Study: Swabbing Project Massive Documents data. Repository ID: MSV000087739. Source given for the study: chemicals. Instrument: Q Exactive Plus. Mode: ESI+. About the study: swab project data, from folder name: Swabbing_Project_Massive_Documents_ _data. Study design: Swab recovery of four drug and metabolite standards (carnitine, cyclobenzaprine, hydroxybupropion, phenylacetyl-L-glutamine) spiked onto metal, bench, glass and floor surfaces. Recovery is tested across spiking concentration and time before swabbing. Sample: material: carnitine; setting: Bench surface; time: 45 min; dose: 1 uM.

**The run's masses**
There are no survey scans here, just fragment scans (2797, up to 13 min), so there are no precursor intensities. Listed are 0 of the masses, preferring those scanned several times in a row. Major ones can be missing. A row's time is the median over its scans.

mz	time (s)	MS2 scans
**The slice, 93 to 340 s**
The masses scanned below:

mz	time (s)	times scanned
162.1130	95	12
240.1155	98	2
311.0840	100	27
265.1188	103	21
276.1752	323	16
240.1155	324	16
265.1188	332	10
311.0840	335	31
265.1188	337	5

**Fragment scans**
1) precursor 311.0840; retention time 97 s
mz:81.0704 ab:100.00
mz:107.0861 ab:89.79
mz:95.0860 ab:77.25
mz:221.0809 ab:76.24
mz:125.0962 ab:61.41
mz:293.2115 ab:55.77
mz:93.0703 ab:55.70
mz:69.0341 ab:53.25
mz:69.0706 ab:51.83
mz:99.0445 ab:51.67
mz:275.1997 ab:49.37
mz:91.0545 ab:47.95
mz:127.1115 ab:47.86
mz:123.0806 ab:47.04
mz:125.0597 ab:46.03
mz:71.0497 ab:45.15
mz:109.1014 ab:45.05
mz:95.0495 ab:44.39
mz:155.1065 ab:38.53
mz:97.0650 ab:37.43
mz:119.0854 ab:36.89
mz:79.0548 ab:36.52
Likely calcium adduct ion: CaC16H17NO3+. A better scan would help confirm this. Confidence 0.72.

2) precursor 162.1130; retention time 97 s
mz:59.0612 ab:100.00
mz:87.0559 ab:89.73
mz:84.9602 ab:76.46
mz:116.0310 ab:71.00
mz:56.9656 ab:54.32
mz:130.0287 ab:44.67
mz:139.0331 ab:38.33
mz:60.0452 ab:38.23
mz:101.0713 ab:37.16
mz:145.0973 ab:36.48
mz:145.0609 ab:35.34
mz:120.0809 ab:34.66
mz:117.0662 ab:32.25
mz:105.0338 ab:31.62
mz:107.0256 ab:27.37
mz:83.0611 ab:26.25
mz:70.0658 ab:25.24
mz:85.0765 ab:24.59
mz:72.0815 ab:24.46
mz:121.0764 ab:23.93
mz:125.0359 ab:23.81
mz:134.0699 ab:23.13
Tentative composition C7H16NO3+. Some main peaks are unassigned, so the spectrum may be mixed.

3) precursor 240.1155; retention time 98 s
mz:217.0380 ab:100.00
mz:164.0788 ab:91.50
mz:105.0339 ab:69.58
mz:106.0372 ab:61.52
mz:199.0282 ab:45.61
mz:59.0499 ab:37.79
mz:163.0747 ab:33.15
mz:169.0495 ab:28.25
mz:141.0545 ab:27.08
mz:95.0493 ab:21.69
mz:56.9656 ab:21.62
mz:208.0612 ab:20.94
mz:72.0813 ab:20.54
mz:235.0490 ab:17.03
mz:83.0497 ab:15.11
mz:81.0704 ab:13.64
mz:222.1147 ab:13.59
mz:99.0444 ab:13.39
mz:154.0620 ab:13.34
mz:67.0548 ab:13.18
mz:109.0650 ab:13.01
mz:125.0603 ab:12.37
Fragments with one fitting formula: 81.0704 C6H9+, 72.0813 C4H10N+, 67.0548 C5H7+, 59.0499 C3H7O+.

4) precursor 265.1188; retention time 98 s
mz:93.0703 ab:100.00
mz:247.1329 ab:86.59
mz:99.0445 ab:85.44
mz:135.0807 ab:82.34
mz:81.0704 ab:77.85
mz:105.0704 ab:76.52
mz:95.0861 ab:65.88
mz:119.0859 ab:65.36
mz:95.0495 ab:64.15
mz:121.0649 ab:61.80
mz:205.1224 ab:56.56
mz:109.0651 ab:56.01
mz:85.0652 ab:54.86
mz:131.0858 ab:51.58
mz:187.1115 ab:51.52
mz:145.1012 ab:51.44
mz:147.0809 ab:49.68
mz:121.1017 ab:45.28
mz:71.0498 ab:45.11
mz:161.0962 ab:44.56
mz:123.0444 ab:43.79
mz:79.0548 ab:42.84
Likely Phenylacetylglutamine, NC(=O)CCC(NC(=O)Cc1ccccc1)C(=O)O (C13H16N2O4, [M+H]+). A better scan would help confirm this. Confidence 0.75.
Peak assignments: 71.0498: C4H7O+ (loss of C9H10N2O3); 79.0548: C6H7+ from *c1ccccc1; 81.0704: C6H9+ (loss of C7H8N2O4); 85.0652: C5H9O+ (loss of C8H8N2O3); 93.0703: C7H9+ from *Cc1ccccc1; 95.0495: C6H7O+ (loss of C7H10N2O3); 95.0861: C7H11+ (loss of C6H6N2O4); 99.0445: C5H7O2+ (loss of C8H10N2O2); 105.0704: C8H9+ (loss of C5H8N2O4); 109.0651: C7H9O+ (loss of C6H8N2O3); 119.0859: C9H11+ (loss of C4H6N2O4); 121.0649: C8H9O+ from *C(=O)Cc1ccccc1; 123.0444: C7H7O2+ (loss of C6H10N2O2); 131.0858: C10H11+ (loss of C3H6N2O4); 135.0807: C9H11O+ (loss of C4H6N2O3); 145.1012: C11H13+ (loss of C2H4N2O4); 147.0809: C10H11O+ (loss of C3H6N2O3); 161.0962: C11H13O+ (loss of C2H4N2O3)
Chance of each structure for C13H16N2O4 [M+H]+: 0.75 Phenylacetylglutamine, NC(=O)CCC(NC(=O)Cc1ccccc1)C(=O)O; 0.03 NC(=O)CCC(NC(=O)C=CC1C=CC=C1)C(=O)O (in silico); 0.22 not listed

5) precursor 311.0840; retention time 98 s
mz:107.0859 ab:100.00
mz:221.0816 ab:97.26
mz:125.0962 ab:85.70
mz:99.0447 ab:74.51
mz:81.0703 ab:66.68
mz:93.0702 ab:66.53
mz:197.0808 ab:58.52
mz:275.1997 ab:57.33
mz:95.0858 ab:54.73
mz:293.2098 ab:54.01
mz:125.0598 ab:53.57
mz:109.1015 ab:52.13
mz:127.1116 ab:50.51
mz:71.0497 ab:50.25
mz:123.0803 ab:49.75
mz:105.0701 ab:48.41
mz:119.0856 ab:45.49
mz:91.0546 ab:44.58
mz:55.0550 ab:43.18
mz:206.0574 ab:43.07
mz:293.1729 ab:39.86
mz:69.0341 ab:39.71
Likely calcium adduct ion: CaC16H17NO3+. A better scan would help confirm this. Confidence 0.72.

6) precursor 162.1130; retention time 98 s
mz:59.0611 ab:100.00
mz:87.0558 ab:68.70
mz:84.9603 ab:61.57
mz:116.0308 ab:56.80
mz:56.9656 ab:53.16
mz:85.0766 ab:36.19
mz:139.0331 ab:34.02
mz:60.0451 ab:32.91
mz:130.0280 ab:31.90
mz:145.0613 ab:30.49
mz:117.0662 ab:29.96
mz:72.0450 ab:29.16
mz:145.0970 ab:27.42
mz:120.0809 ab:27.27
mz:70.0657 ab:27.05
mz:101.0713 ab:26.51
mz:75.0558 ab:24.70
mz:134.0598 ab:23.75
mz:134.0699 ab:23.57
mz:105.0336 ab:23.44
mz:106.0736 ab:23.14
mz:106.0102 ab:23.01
Tentative composition C7H16NO3+. Some main peaks are unassigned, so the spectrum may be mixed.

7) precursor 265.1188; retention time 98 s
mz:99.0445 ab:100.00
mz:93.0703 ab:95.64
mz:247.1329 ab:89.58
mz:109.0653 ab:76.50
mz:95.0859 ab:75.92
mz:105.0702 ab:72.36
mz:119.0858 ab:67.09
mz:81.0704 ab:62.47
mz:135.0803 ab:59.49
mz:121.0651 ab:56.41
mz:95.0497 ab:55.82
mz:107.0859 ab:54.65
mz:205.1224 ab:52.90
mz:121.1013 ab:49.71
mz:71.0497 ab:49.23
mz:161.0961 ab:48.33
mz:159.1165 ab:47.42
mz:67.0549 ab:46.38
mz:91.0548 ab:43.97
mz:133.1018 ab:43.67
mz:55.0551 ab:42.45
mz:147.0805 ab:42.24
Likely Phenylacetylglutamine, NC(=O)CCC(NC(=O)Cc1ccccc1)C(=O)O (C13H16N2O4, [M+H]+). Confidence 0.73. Class: Carboxylic acids and derivatives. A better scan would help confirm this.
Peak assignments: 55.0551: C4H7+; 67.0549: C5H7+ (loss of C8H10N2O4); 71.0497: C4H7O+ (loss of C9H10N2O3); 81.0704: C6H9+ (loss of C7H8N2O4); 91.0548: C7H7+ benzyl/tropylium; 93.0703: C7H9+ from *Cc1ccccc1; 95.0497: C6H7O+ (loss of C7H10N2O3); 95.0859: C7H11+ (loss of C6H6N2O4); 99.0445: C5H7O2+ (loss of C8H10N2O2); 105.0702: C8H9+ (loss of C5H8N2O4); 107.0859: C8H11+ (loss of C5H6N2O4); 109.0653: C7H9O+ (loss of C6H8N2O3); 119.0858: C9H11+ (loss of C4H6N2O4); 121.0651: C8H9O+ from *C(=O)Cc1ccccc1; 133.1018: C10H13+ (loss of C3H4N2O4); 135.0803: C9H11O+ (loss of C4H6N2O3); 147.0805: C10H11O+ (loss of C3H6N2O3); 159.1165: C12H15+ (loss of CH2N2O4); 161.0961: C11H13O+ (loss of C2H4N2O3)
Chance of each structure for C13H16N2O4 [M+H]+: 0.73 Phenylacetylglutamine, NC(=O)CCC(NC(=O)Cc1ccccc1)C(=O)O; 0.27 not listed

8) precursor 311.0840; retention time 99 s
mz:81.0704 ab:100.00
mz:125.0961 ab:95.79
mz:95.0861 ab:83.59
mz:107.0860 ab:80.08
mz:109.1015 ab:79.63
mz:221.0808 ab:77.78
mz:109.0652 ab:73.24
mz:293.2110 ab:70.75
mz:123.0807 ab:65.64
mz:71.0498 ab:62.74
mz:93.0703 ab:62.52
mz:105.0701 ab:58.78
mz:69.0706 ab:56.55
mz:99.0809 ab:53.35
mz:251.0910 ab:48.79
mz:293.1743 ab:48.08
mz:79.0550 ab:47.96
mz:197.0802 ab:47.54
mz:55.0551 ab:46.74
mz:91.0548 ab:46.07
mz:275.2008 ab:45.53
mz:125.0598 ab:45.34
Likely calcium adduct ion: CaC16H17NO3+. A better scan would help confirm this. Confidence 0.72.

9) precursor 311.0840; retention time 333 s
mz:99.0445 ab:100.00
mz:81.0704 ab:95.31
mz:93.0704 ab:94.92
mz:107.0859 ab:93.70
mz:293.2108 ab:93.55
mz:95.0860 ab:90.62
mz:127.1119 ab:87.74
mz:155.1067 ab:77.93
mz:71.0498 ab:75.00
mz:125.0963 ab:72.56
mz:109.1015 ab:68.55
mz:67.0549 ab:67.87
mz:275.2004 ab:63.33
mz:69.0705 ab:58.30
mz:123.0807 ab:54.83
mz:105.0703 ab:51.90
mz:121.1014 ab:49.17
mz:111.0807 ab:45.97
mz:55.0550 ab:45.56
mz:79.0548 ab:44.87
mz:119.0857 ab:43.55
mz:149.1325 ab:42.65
Tentative formulas, best first: C18H16O3P+ 0.37; C19H16ClO2+ 0.35. Fragments with one fitting formula: 119.0857 C9H11+, 109.1015 C8H13+, 107.0859 C8H11+, 105.0703 C8H9+, 95.0860 C7H11+, 93.0704 C7H9+, 81.0704 C6H9+, 79.0548 C6H7+, 71.0498 C4H7O+, 69.0705 C5H9+, 67.0549 C5H7+, 55.0550 C4H7+.

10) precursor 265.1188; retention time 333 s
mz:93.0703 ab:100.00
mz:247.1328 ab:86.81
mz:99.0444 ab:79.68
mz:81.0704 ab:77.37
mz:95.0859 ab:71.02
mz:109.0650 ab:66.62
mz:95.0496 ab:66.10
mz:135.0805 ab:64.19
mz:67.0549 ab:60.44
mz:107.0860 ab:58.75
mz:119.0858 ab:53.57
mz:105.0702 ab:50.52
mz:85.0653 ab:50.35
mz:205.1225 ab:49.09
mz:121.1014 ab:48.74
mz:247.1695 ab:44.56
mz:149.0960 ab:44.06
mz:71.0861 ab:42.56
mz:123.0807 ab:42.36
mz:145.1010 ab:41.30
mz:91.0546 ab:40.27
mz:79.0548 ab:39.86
Tentative composition C13H17N2O4+. A better scan would help confirm this. Confidence 0.81.
Peak assignments: 67.0549: C5H7+ (loss of C8H10N2O4); 71.0861: C5H11+ (loss of C8H6N2O4); 79.0548: C6H7+ (loss of C7H10N2O4); 81.0704: C6H9+ (loss of C7H8N2O4); 85.0653: C5H9O+ (loss of C8H8N2O3); 91.0546: C7H7+ (loss of C6H10N2O4); 93.0703: C7H9+ (loss of C6H8N2O4); 95.0496: C6H7O+ (loss of C7H10N2O3); 95.0859: C7H11+ (loss of C6H6N2O4); 99.0444: C5H7O2+ (loss of C8H10N2O2); 105.0702: C8H9+ (loss of C5H8N2O4); 107.0860: C8H11+ (loss of C5H6N2O4); 109.0650: C7H9O+ (loss of C6H8N2O3); 119.0858: C9H11+ (loss of C4H6N2O4); 135.0805: C9H11O+ (loss of C4H6N2O3); 145.1010: C11H13+ (loss of C2H4N2O4); 149.0960: C10H13O+ (loss of C3H4N2O3)
Chance of each structure for C13H16N2O4 [M+H]+: 0.17 Phenylacetylglutamine, NC(=O)CCC(NC(=O)Cc1ccccc1)C(=O)O; 0.83 not listed

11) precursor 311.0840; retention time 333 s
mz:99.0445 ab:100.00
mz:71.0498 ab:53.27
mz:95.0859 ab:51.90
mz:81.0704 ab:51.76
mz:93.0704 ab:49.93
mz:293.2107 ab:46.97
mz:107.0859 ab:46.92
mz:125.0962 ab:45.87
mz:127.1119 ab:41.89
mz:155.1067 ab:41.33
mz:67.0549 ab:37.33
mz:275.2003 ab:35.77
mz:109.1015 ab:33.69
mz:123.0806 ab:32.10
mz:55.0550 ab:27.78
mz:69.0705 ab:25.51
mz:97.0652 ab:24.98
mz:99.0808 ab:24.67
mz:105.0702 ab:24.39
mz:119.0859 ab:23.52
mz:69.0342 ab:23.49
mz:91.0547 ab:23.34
Tentative formulas, best first: C18H16O3P+ 0.37; C19H16ClO2+ 0.35. Fragments with one fitting formula: 119.0859 C9H11+, 109.1015 C8H13+, 107.0859 C8H11+, 105.0702 C8H9+, 95.0859 C7H11+, 93.0704 C7H9+, 91.0547 C7H7+, 81.0704 C6H9+, 71.0498 C4H7O+, 69.0705 C5H9+, 69.0342 C4H5O+, 67.0549 C5H7+, 55.0550 C4H7+. Possible markers: 91.0547 (benzyl or tropylium).

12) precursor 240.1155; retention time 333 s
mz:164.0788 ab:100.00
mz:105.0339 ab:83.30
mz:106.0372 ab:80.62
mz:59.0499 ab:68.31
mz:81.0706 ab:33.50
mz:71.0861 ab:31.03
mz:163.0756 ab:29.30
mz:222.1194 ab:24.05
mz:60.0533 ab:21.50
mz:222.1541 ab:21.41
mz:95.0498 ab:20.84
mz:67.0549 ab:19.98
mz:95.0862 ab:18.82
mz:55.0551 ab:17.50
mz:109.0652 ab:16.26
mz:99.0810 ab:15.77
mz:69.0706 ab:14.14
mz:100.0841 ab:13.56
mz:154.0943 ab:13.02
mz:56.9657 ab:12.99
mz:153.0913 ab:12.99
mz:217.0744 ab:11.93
Fragments with one fitting formula: 99.0810 C6H11O+, 95.0862 C7H11+, 95.0498 C6H7O+, 81.0706 C6H9+, 71.0861 C5H11+, 69.0706 C5H9+, 67.0549 C5H7+, 59.0499 C3H7O+, 55.0551 C4H7+.

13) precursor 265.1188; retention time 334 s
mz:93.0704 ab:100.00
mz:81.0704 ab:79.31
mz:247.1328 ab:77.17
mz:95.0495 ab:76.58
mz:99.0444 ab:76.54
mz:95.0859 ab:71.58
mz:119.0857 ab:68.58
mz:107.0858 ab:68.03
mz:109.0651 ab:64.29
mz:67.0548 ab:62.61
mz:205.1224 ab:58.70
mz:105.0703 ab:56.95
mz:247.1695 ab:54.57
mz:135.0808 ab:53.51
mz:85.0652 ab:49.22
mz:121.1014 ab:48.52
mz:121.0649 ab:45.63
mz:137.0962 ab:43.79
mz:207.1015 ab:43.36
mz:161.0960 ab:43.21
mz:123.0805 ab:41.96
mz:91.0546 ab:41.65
Tentative composition C13H17N2O4+. A better scan would help confirm this. Confidence 0.81.
Peak assignments: 67.0548: C5H7+ (loss of C8H10N2O4); 81.0704: C6H9+ (loss of C7H8N2O4); 85.0652: C5H9O+ (loss of C8H8N2O3); 91.0546: C7H7+ (loss of C6H10N2O4); 93.0704: C7H9+ (loss of C6H8N2O4); 95.0495: C6H7O+ (loss of C7H10N2O3); 95.0859: C7H11+ (loss of C6H6N2O4); 99.0444: C5H7O2+ (loss of C8H10N2O2); 105.0703: C8H9+ (loss of C5H8N2O4); 107.0858: C8H11+ (loss of C5H6N2O4); 109.0651: C7H9O+ (loss of C6H8N2O3); 119.0857: C9H11+ (loss of C4H6N2O4); 121.0649: C8H9O+ (loss of C5H8N2O3); 135.0808: C9H11O+ (loss of C4H6N2O3); 137.0962: C9H13O+ (loss of C4H4N2O3); 161.0960: C11H13O+ (loss of C2H4N2O3); 207.1015: C12H15O3+ (loss of CH2N2O)
Chance of each structure for C13H16N2O4 [M+H]+: 0.17 Phenylacetylglutamine, NC(=O)CCC(NC(=O)Cc1ccccc1)C(=O)O; 0.83 not listed

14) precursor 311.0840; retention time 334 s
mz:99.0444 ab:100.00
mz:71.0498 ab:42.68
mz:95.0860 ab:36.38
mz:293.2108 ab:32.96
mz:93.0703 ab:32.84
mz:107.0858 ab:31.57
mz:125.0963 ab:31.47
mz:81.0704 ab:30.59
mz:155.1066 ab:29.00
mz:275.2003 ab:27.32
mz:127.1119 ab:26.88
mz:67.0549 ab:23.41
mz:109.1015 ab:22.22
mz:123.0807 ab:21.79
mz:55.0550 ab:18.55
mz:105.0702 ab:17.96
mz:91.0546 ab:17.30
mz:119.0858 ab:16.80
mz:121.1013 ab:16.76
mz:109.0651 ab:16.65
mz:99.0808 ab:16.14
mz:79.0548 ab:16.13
Tentative formulas, best first: C18H16O3P+ 0.36; C19H16ClO2+ 0.35. Fragments with one fitting formula: 119.0858 C9H11+, 109.1015 C8H13+, 107.0858 C8H11+, 105.0702 C8H9+, 95.0860 C7H11+, 93.0703 C7H9+, 91.0546 C7H7+, 81.0704 C6H9+, 79.0548 C6H7+, 71.0498 C4H7O+, 67.0549 C5H7+, 55.0550 C4H7+. Possible markers: 91.0546 (benzyl or tropylium).

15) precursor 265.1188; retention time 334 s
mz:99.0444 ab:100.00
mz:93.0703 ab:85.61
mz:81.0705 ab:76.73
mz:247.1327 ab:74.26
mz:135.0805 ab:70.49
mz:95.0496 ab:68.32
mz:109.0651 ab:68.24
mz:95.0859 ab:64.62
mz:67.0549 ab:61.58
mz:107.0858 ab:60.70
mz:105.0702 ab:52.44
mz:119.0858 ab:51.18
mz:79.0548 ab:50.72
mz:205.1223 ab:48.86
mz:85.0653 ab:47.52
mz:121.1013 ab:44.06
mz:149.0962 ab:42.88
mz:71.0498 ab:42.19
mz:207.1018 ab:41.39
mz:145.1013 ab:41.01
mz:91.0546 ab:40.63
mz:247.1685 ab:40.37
Tentative composition C13H17N2O4+. A better scan would help confirm this. Confidence 0.81.
Peak assignments: 67.0549: C5H7+ (loss of C8H10N2O4); 71.0498: C4H7O+ (loss of C9H10N2O3); 79.0548: C6H7+ (loss of C7H10N2O4); 81.0705: C6H9+ (loss of C7H8N2O4); 85.0653: C5H9O+ (loss of C8H8N2O3); 91.0546: C7H7+ (loss of C6H10N2O4); 93.0703: C7H9+ (loss of C6H8N2O4); 95.0496: C6H7O+ (loss of C7H10N2O3); 95.0859: C7H11+ (loss of C6H6N2O4); 99.0444: C5H7O2+ (loss of C8H10N2O2); 105.0702: C8H9+ (loss of C5H8N2O4); 107.0858: C8H11+ (loss of C5H6N2O4); 109.0651: C7H9O+ (loss of C6H8N2O3); 119.0858: C9H11+ (loss of C4H6N2O4); 135.0805: C9H11O+ (loss of C4H6N2O3); 145.1013: C11H13+ (loss of C2H4N2O4); 149.0962: C10H13O+ (loss of C3H4N2O3); 207.1018: C12H15O3+ (loss of CH2N2O)
Chance of each structure for C13H16N2O4 [M+H]+: 0.17 Phenylacetylglutamine, NC(=O)CCC(NC(=O)Cc1ccccc1)C(=O)O; 0.83 not listed

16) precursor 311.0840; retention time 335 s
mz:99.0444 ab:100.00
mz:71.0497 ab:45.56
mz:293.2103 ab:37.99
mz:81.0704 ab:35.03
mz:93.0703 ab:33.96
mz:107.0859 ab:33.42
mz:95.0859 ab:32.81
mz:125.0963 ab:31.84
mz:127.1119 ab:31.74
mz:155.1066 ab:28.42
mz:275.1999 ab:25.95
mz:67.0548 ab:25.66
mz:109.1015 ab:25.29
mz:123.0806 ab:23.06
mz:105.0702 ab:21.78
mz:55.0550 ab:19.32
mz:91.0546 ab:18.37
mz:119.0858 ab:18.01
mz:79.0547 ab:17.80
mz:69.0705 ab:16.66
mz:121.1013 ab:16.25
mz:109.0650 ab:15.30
Fragments with one fitting formula: 119.0858 C9H11+, 109.1015 C8H13+, 107.0859 C8H11+, 105.0702 C8H9+, 95.0859 C7H11+, 93.0703 C7H9+, 91.0546 C7H7+, 81.0704 C6H9+, 79.0547 C6H7+, 71.0497 C4H7O+, 69.0705 C5H9+, 67.0548 C5H7+, 55.0550 C4H7+. Possible markers: 91.0546 (benzyl or tropylium).

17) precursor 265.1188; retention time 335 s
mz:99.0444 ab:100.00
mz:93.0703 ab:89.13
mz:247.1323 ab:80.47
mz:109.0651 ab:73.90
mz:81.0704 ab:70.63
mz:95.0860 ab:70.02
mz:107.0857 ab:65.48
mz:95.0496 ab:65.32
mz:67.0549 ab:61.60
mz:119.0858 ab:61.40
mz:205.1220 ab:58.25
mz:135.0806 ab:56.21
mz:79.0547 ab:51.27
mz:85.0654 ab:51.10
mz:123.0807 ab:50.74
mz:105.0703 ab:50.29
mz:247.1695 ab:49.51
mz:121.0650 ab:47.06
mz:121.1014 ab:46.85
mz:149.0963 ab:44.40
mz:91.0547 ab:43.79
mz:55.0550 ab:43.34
Tentative composition C13H17N2O4+. A better scan would help confirm this. Confidence 0.81.
Peak assignments: 55.0550: C4H7+; 67.0549: C5H7+ (loss of C8H10N2O4); 79.0547: C6H7+ (loss of C7H10N2O4); 81.0704: C6H9+ (loss of C7H8N2O4); 85.0654: C5H9O+ (loss of C8H8N2O3); 91.0547: C7H7+ (loss of C6H10N2O4); 93.0703: C7H9+ (loss of C6H8N2O4); 95.0496: C6H7O+ (loss of C7H10N2O3); 95.0860: C7H11+ (loss of C6H6N2O4); 99.0444: C5H7O2+ (loss of C8H10N2O2); 105.0703: C8H9+ (loss of C5H8N2O4); 107.0857: C8H11+ (loss of C5H6N2O4); 109.0651: C7H9O+ (loss of C6H8N2O3); 119.0858: C9H11+ (loss of C4H6N2O4); 121.0650: C8H9O+ (loss of C5H8N2O3); 135.0806: C9H11O+ (loss of C4H6N2O3); 149.0963: C10H13O+ (loss of C3H4N2O3)
Chance of each structure for C13H16N2O4 [M+H]+: 0.17 Phenylacetylglutamine, NC(=O)CCC(NC(=O)Cc1ccccc1)C(=O)O; 0.83 not listed

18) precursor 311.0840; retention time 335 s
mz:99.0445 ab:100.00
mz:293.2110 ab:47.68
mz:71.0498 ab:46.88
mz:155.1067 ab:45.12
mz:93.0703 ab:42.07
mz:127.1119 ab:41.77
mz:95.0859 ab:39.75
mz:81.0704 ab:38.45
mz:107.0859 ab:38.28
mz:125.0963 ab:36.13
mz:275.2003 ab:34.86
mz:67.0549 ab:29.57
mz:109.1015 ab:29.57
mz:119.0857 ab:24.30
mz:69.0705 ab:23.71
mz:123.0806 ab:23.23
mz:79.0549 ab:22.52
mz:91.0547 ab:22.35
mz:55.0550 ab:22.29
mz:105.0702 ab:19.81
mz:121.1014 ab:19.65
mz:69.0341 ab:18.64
Fragments with one fitting formula: 119.0857 C9H11+, 109.1015 C8H13+, 107.0859 C8H11+, 105.0702 C8H9+, 95.0859 C7H11+, 93.0703 C7H9+, 91.0547 C7H7+, 81.0704 C6H9+, 79.0549 C6H7+, 71.0498 C4H7O+, 69.0705 C5H9+, 69.0341 C4H5O+, 67.0549 C5H7+, 55.0550 C4H7+. Possible markers: 91.0547 (benzyl or tropylium).

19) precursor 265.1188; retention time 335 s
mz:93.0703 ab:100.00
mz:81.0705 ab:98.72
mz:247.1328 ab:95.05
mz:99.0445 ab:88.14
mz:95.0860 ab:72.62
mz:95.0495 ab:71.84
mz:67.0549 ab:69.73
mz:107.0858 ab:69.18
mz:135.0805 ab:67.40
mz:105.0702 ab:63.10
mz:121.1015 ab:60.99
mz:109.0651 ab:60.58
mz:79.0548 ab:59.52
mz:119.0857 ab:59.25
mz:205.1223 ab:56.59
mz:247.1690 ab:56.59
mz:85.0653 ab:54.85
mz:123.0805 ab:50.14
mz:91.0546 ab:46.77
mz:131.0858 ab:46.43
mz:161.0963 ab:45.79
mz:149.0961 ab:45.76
Tentative composition C13H17N2O4+. A better scan would help confirm this. Confidence 0.81.
Peak assignments: 67.0549: C5H7+ (loss of C8H10N2O4); 79.0548: C6H7+ (loss of C7H10N2O4); 81.0705: C6H9+ (loss of C7H8N2O4); 85.0653: C5H9O+ (loss of C8H8N2O3); 91.0546: C7H7+ (loss of C6H10N2O4); 93.0703: C7H9+ (loss of C6H8N2O4); 95.0495: C6H7O+ (loss of C7H10N2O3); 95.0860: C7H11+ (loss of C6H6N2O4); 99.0445: C5H7O2+ (loss of C8H10N2O2); 105.0702: C8H9+ (loss of C5H8N2O4); 107.0858: C8H11+ (loss of C5H6N2O4); 109.0651: C7H9O+ (loss of C6H8N2O3); 119.0857: C9H11+ (loss of C4H6N2O4); 131.0858: C10H11+ (loss of C3H6N2O4); 135.0805: C9H11O+ (loss of C4H6N2O3); 149.0961: C10H13O+ (loss of C3H4N2O3); 161.0963: C11H13O+ (loss of C2H4N2O3)
Chance of each structure for C13H16N2O4 [M+H]+: 0.17 Phenylacetylglutamine, NC(=O)CCC(NC(=O)Cc1ccccc1)C(=O)O; 0.83 not listed

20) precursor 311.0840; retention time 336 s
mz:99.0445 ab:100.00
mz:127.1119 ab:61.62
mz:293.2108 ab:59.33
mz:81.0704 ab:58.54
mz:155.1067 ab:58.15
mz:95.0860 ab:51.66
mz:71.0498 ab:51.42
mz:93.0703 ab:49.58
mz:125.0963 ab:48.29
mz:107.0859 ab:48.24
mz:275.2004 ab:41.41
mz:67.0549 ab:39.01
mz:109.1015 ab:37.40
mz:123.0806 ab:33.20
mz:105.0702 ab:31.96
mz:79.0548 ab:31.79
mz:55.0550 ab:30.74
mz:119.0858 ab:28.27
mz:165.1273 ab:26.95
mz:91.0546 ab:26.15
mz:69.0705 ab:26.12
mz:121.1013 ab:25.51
Fragments with one fitting formula: 119.0858 C9H11+, 109.1015 C8H13+, 107.0859 C8H11+, 105.0702 C8H9+, 95.0860 C7H11+, 93.0703 C7H9+, 91.0546 C7H7+, 81.0704 C6H9+, 79.0548 C6H7+, 71.0498 C4H7O+, 69.0705 C5H9+, 67.0549 C5H7+, 55.0550 C4H7+. Possible markers: 91.0546 (benzyl or tropylium).

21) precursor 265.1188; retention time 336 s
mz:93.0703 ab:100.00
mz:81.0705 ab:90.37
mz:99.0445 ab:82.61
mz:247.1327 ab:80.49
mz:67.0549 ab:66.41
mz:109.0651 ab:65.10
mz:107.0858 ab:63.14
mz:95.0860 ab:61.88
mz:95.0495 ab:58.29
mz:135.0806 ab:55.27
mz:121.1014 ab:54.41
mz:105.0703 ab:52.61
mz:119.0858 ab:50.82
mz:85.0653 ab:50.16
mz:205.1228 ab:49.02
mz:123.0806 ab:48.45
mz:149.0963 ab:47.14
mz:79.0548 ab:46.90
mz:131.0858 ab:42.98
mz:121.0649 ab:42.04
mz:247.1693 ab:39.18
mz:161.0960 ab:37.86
Tentative composition C13H17N2O4+. A better scan would help confirm this. Confidence 0.81.
Peak assignments: 67.0549: C5H7+ (loss of C8H10N2O4); 79.0548: C6H7+ (loss of C7H10N2O4); 81.0705: C6H9+ (loss of C7H8N2O4); 85.0653: C5H9O+ (loss of C8H8N2O3); 93.0703: C7H9+ (loss of C6H8N2O4); 95.0495: C6H7O+ (loss of C7H10N2O3); 95.0860: C7H11+ (loss of C6H6N2O4); 99.0445: C5H7O2+ (loss of C8H10N2O2); 105.0703: C8H9+ (loss of C5H8N2O4); 107.0858: C8H11+ (loss of C5H6N2O4); 109.0651: C7H9O+ (loss of C6H8N2O3); 119.0858: C9H11+ (loss of C4H6N2O4); 121.0649: C8H9O+ (loss of C5H8N2O3); 131.0858: C10H11+ (loss of C3H6N2O4); 135.0806: C9H11O+ (loss of C4H6N2O3); 149.0963: C10H13O+ (loss of C3H4N2O3); 161.0960: C11H13O+ (loss of C2H4N2O3)
Chance of each structure for C13H16N2O4 [M+H]+: 0.17 Phenylacetylglutamine, NC(=O)CCC(NC(=O)Cc1ccccc1)C(=O)O; 0.83 not listed

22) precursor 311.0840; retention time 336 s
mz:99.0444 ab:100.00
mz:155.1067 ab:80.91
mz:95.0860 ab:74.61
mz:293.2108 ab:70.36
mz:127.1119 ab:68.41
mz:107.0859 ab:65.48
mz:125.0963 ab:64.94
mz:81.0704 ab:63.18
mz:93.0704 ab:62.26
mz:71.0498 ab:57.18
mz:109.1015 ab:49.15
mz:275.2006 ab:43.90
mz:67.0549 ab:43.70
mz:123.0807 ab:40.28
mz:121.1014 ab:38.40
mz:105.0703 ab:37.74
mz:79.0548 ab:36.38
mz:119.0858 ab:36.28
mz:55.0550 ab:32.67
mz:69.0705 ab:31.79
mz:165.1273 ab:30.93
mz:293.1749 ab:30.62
Tentative formulas, best first: C18H16O3P+ 0.37; C19H16ClO2+ 0.35. Fragments with one fitting formula: 119.0858 C9H11+, 109.1015 C8H13+, 107.0859 C8H11+, 105.0703 C8H9+, 95.0860 C7H11+, 93.0704 C7H9+, 81.0704 C6H9+, 79.0548 C6H7+, 71.0498 C4H7O+, 69.0705 C5H9+, 67.0549 C5H7+, 55.0550 C4H7+.

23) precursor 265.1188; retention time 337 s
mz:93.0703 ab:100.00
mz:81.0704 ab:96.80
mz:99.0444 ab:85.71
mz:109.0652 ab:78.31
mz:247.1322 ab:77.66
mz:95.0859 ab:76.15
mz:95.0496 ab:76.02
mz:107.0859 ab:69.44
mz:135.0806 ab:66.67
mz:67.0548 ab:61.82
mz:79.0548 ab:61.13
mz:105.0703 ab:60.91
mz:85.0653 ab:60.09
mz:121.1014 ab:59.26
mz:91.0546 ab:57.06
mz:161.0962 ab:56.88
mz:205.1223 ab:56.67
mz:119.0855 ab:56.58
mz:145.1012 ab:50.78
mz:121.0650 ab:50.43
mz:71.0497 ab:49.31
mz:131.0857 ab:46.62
Tentative composition C13H17N2O4+. A better scan would help confirm this. Confidence 0.81.
Peak assignments: 67.0548: C5H7+ (loss of C8H10N2O4); 71.0497: C4H7O+ (loss of C9H10N2O3); 79.0548: C6H7+ (loss of C7H10N2O4); 81.0704: C6H9+ (loss of C7H8N2O4); 85.0653: C5H9O+ (loss of C8H8N2O3); 91.0546: C7H7+ (loss of C6H10N2O4); 93.0703: C7H9+ (loss of C6H8N2O4); 95.0496: C6H7O+ (loss of C7H10N2O3); 95.0859: C7H11+ (loss of C6H6N2O4); 99.0444: C5H7O2+ (loss of C8H10N2O2); 105.0703: C8H9+ (loss of C5H8N2O4); 107.0859: C8H11+ (loss of C5H6N2O4); 109.0652: C7H9O+ (loss of C6H8N2O3); 119.0855: C9H11+ (loss of C4H6N2O4); 121.0650: C8H9O+ (loss of C5H8N2O3); 131.0857: C10H11+ (loss of C3H6N2O4); 135.0806: C9H11O+ (loss of C4H6N2O3); 145.1012: C11H13+ (loss of C2H4N2O4); 161.0962: C11H13O+ (loss of C2H4N2O3)
Chance of each structure for C13H16N2O4 [M+H]+: 0.17 Phenylacetylglutamine, NC(=O)CCC(NC(=O)Cc1ccccc1)C(=O)O; 0.83 not listed

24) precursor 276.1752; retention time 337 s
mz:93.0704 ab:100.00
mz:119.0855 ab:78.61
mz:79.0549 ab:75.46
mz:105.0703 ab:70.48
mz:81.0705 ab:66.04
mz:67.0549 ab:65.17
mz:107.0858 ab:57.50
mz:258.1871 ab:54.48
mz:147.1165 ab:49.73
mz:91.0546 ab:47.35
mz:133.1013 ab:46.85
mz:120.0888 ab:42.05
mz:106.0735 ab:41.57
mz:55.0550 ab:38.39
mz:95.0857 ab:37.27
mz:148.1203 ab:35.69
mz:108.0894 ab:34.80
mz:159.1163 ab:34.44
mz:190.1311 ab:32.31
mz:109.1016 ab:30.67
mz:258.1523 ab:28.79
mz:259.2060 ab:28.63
The ion is C20H22N+. A better scan would help confirm this. Confidence 0.93.
Peak assignments: 55.0550: C4H7+; 67.0549: C5H7+; 79.0549: C6H7+ (loss of C14H15N); 81.0705: C6H9+ (loss of C14H13N); 91.0546: C7H7+ (loss of C13H15N); 93.0704: C7H9+ (loss of C13H13N); 95.0857: C7H11+ (loss of C13H11N); 105.0703: C8H9+ (loss of C12H13N); 107.0858: C8H11+ (loss of C12H11N); 109.1016: C8H13+ (loss of C12H9N); 119.0855: C9H11+ (loss of C11H11N); 133.1013: C10H13+ (loss of C10H9N); 147.1165: C11H15+ (loss of C9H7N); 159.1163: C12H15+ (loss of C8H7N)

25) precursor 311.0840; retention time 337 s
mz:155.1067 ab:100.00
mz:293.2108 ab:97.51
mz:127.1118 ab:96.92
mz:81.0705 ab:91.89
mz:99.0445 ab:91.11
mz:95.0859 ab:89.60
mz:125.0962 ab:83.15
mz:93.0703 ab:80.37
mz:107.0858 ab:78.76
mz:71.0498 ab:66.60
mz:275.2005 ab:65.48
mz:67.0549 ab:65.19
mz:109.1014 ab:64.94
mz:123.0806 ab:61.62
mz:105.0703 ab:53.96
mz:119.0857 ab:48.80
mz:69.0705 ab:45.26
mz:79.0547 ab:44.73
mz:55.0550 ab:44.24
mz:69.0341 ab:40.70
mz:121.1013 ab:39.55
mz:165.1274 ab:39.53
Fragments with one fitting formula: 119.0857 C9H11+, 109.1014 C8H13+, 107.0858 C8H11+, 105.0703 C8H9+, 95.0859 C7H11+, 93.0703 C7H9+, 81.0705 C6H9+, 79.0547 C6H7+, 71.0498 C4H7O+, 69.0705 C5H9+, 69.0341 C4H5O+, 67.0549 C5H7+, 55.0550 C4H7+.

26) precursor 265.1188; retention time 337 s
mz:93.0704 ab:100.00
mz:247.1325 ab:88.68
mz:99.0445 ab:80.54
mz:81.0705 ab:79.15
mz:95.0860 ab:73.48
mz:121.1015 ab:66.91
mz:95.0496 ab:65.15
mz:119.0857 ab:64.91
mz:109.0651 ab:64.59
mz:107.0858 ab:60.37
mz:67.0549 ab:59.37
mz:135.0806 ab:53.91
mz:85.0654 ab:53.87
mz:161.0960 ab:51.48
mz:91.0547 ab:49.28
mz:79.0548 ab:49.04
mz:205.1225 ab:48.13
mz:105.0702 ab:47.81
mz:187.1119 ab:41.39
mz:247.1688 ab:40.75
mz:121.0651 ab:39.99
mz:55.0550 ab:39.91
Tentative composition C13H17N2O4+. A better scan would help confirm this. Confidence 0.81.
Peak assignments: 55.0550: C4H7+; 67.0549: C5H7+ (loss of C8H10N2O4); 79.0548: C6H7+ (loss of C7H10N2O4); 81.0705: C6H9+ (loss of C7H8N2O4); 85.0654: C5H9O+ (loss of C8H8N2O3); 91.0547: C7H7+ (loss of C6H10N2O4); 93.0704: C7H9+ (loss of C6H8N2O4); 95.0496: C6H7O+ (loss of C7H10N2O3); 95.0860: C7H11+ (loss of C6H6N2O4); 99.0445: C5H7O2+ (loss of C8H10N2O2); 105.0702: C8H9+ (loss of C5H8N2O4); 107.0858: C8H11+ (loss of C5H6N2O4); 109.0651: C7H9O+ (loss of C6H8N2O3); 119.0857: C9H11+ (loss of C4H6N2O4); 121.0651: C8H9O+ (loss of C5H8N2O3); 135.0806: C9H11O+ (loss of C4H6N2O3); 161.0960: C11H13O+ (loss of C2H4N2O3)
Chance of each structure for C13H16N2O4 [M+H]+: 0.17 Phenylacetylglutamine, NC(=O)CCC(NC(=O)Cc1ccccc1)C(=O)O; 0.83 not listed

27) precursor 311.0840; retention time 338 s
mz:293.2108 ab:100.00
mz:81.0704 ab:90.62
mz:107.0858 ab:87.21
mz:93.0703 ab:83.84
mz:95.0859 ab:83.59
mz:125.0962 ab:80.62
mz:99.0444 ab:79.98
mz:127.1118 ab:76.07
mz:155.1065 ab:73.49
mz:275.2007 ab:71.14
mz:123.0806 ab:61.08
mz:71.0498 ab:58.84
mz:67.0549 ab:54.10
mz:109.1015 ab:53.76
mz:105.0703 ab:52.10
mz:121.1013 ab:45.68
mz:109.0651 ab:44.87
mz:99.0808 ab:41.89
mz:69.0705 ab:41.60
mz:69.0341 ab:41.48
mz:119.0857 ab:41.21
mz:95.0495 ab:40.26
Fragments with one fitting formula: 119.0857 C9H11+, 109.1015 C8H13+, 107.0858 C8H11+, 105.0703 C8H9+, 95.0859 C7H11+, 93.0703 C7H9+, 81.0704 C6H9+, 71.0498 C4H7O+, 69.0705 C5H9+, 69.0341 C4H5O+, 67.0549 C5H7+.

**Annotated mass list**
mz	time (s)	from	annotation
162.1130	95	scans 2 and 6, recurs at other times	tentatively C7H16NO3+ (the spectrum may be mixed) (perhaps background, or a peak's tail)
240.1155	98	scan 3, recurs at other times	no label (perhaps background, or a peak's tail)
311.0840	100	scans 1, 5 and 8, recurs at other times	probably a calcium adduct ion (perhaps background, or a peak's tail)
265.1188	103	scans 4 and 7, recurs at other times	likely Phenylacetylglutamine, C13H16N2O4 [M+H]+ (perhaps background, or a peak's tail)
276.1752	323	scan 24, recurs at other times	probably C20H22N+ (perhaps background, or a peak's tail)
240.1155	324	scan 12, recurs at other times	no label (perhaps background, or a peak's tail)
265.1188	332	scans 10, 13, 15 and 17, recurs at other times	tentatively C13H17N2O4+ (perhaps background, or a peak's tail)
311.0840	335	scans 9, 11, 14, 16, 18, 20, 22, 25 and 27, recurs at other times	no label (perhaps background, or a peak's tail)
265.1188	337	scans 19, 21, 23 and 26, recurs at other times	tentatively C13H17N2O4+ (perhaps background, or a peak's tail)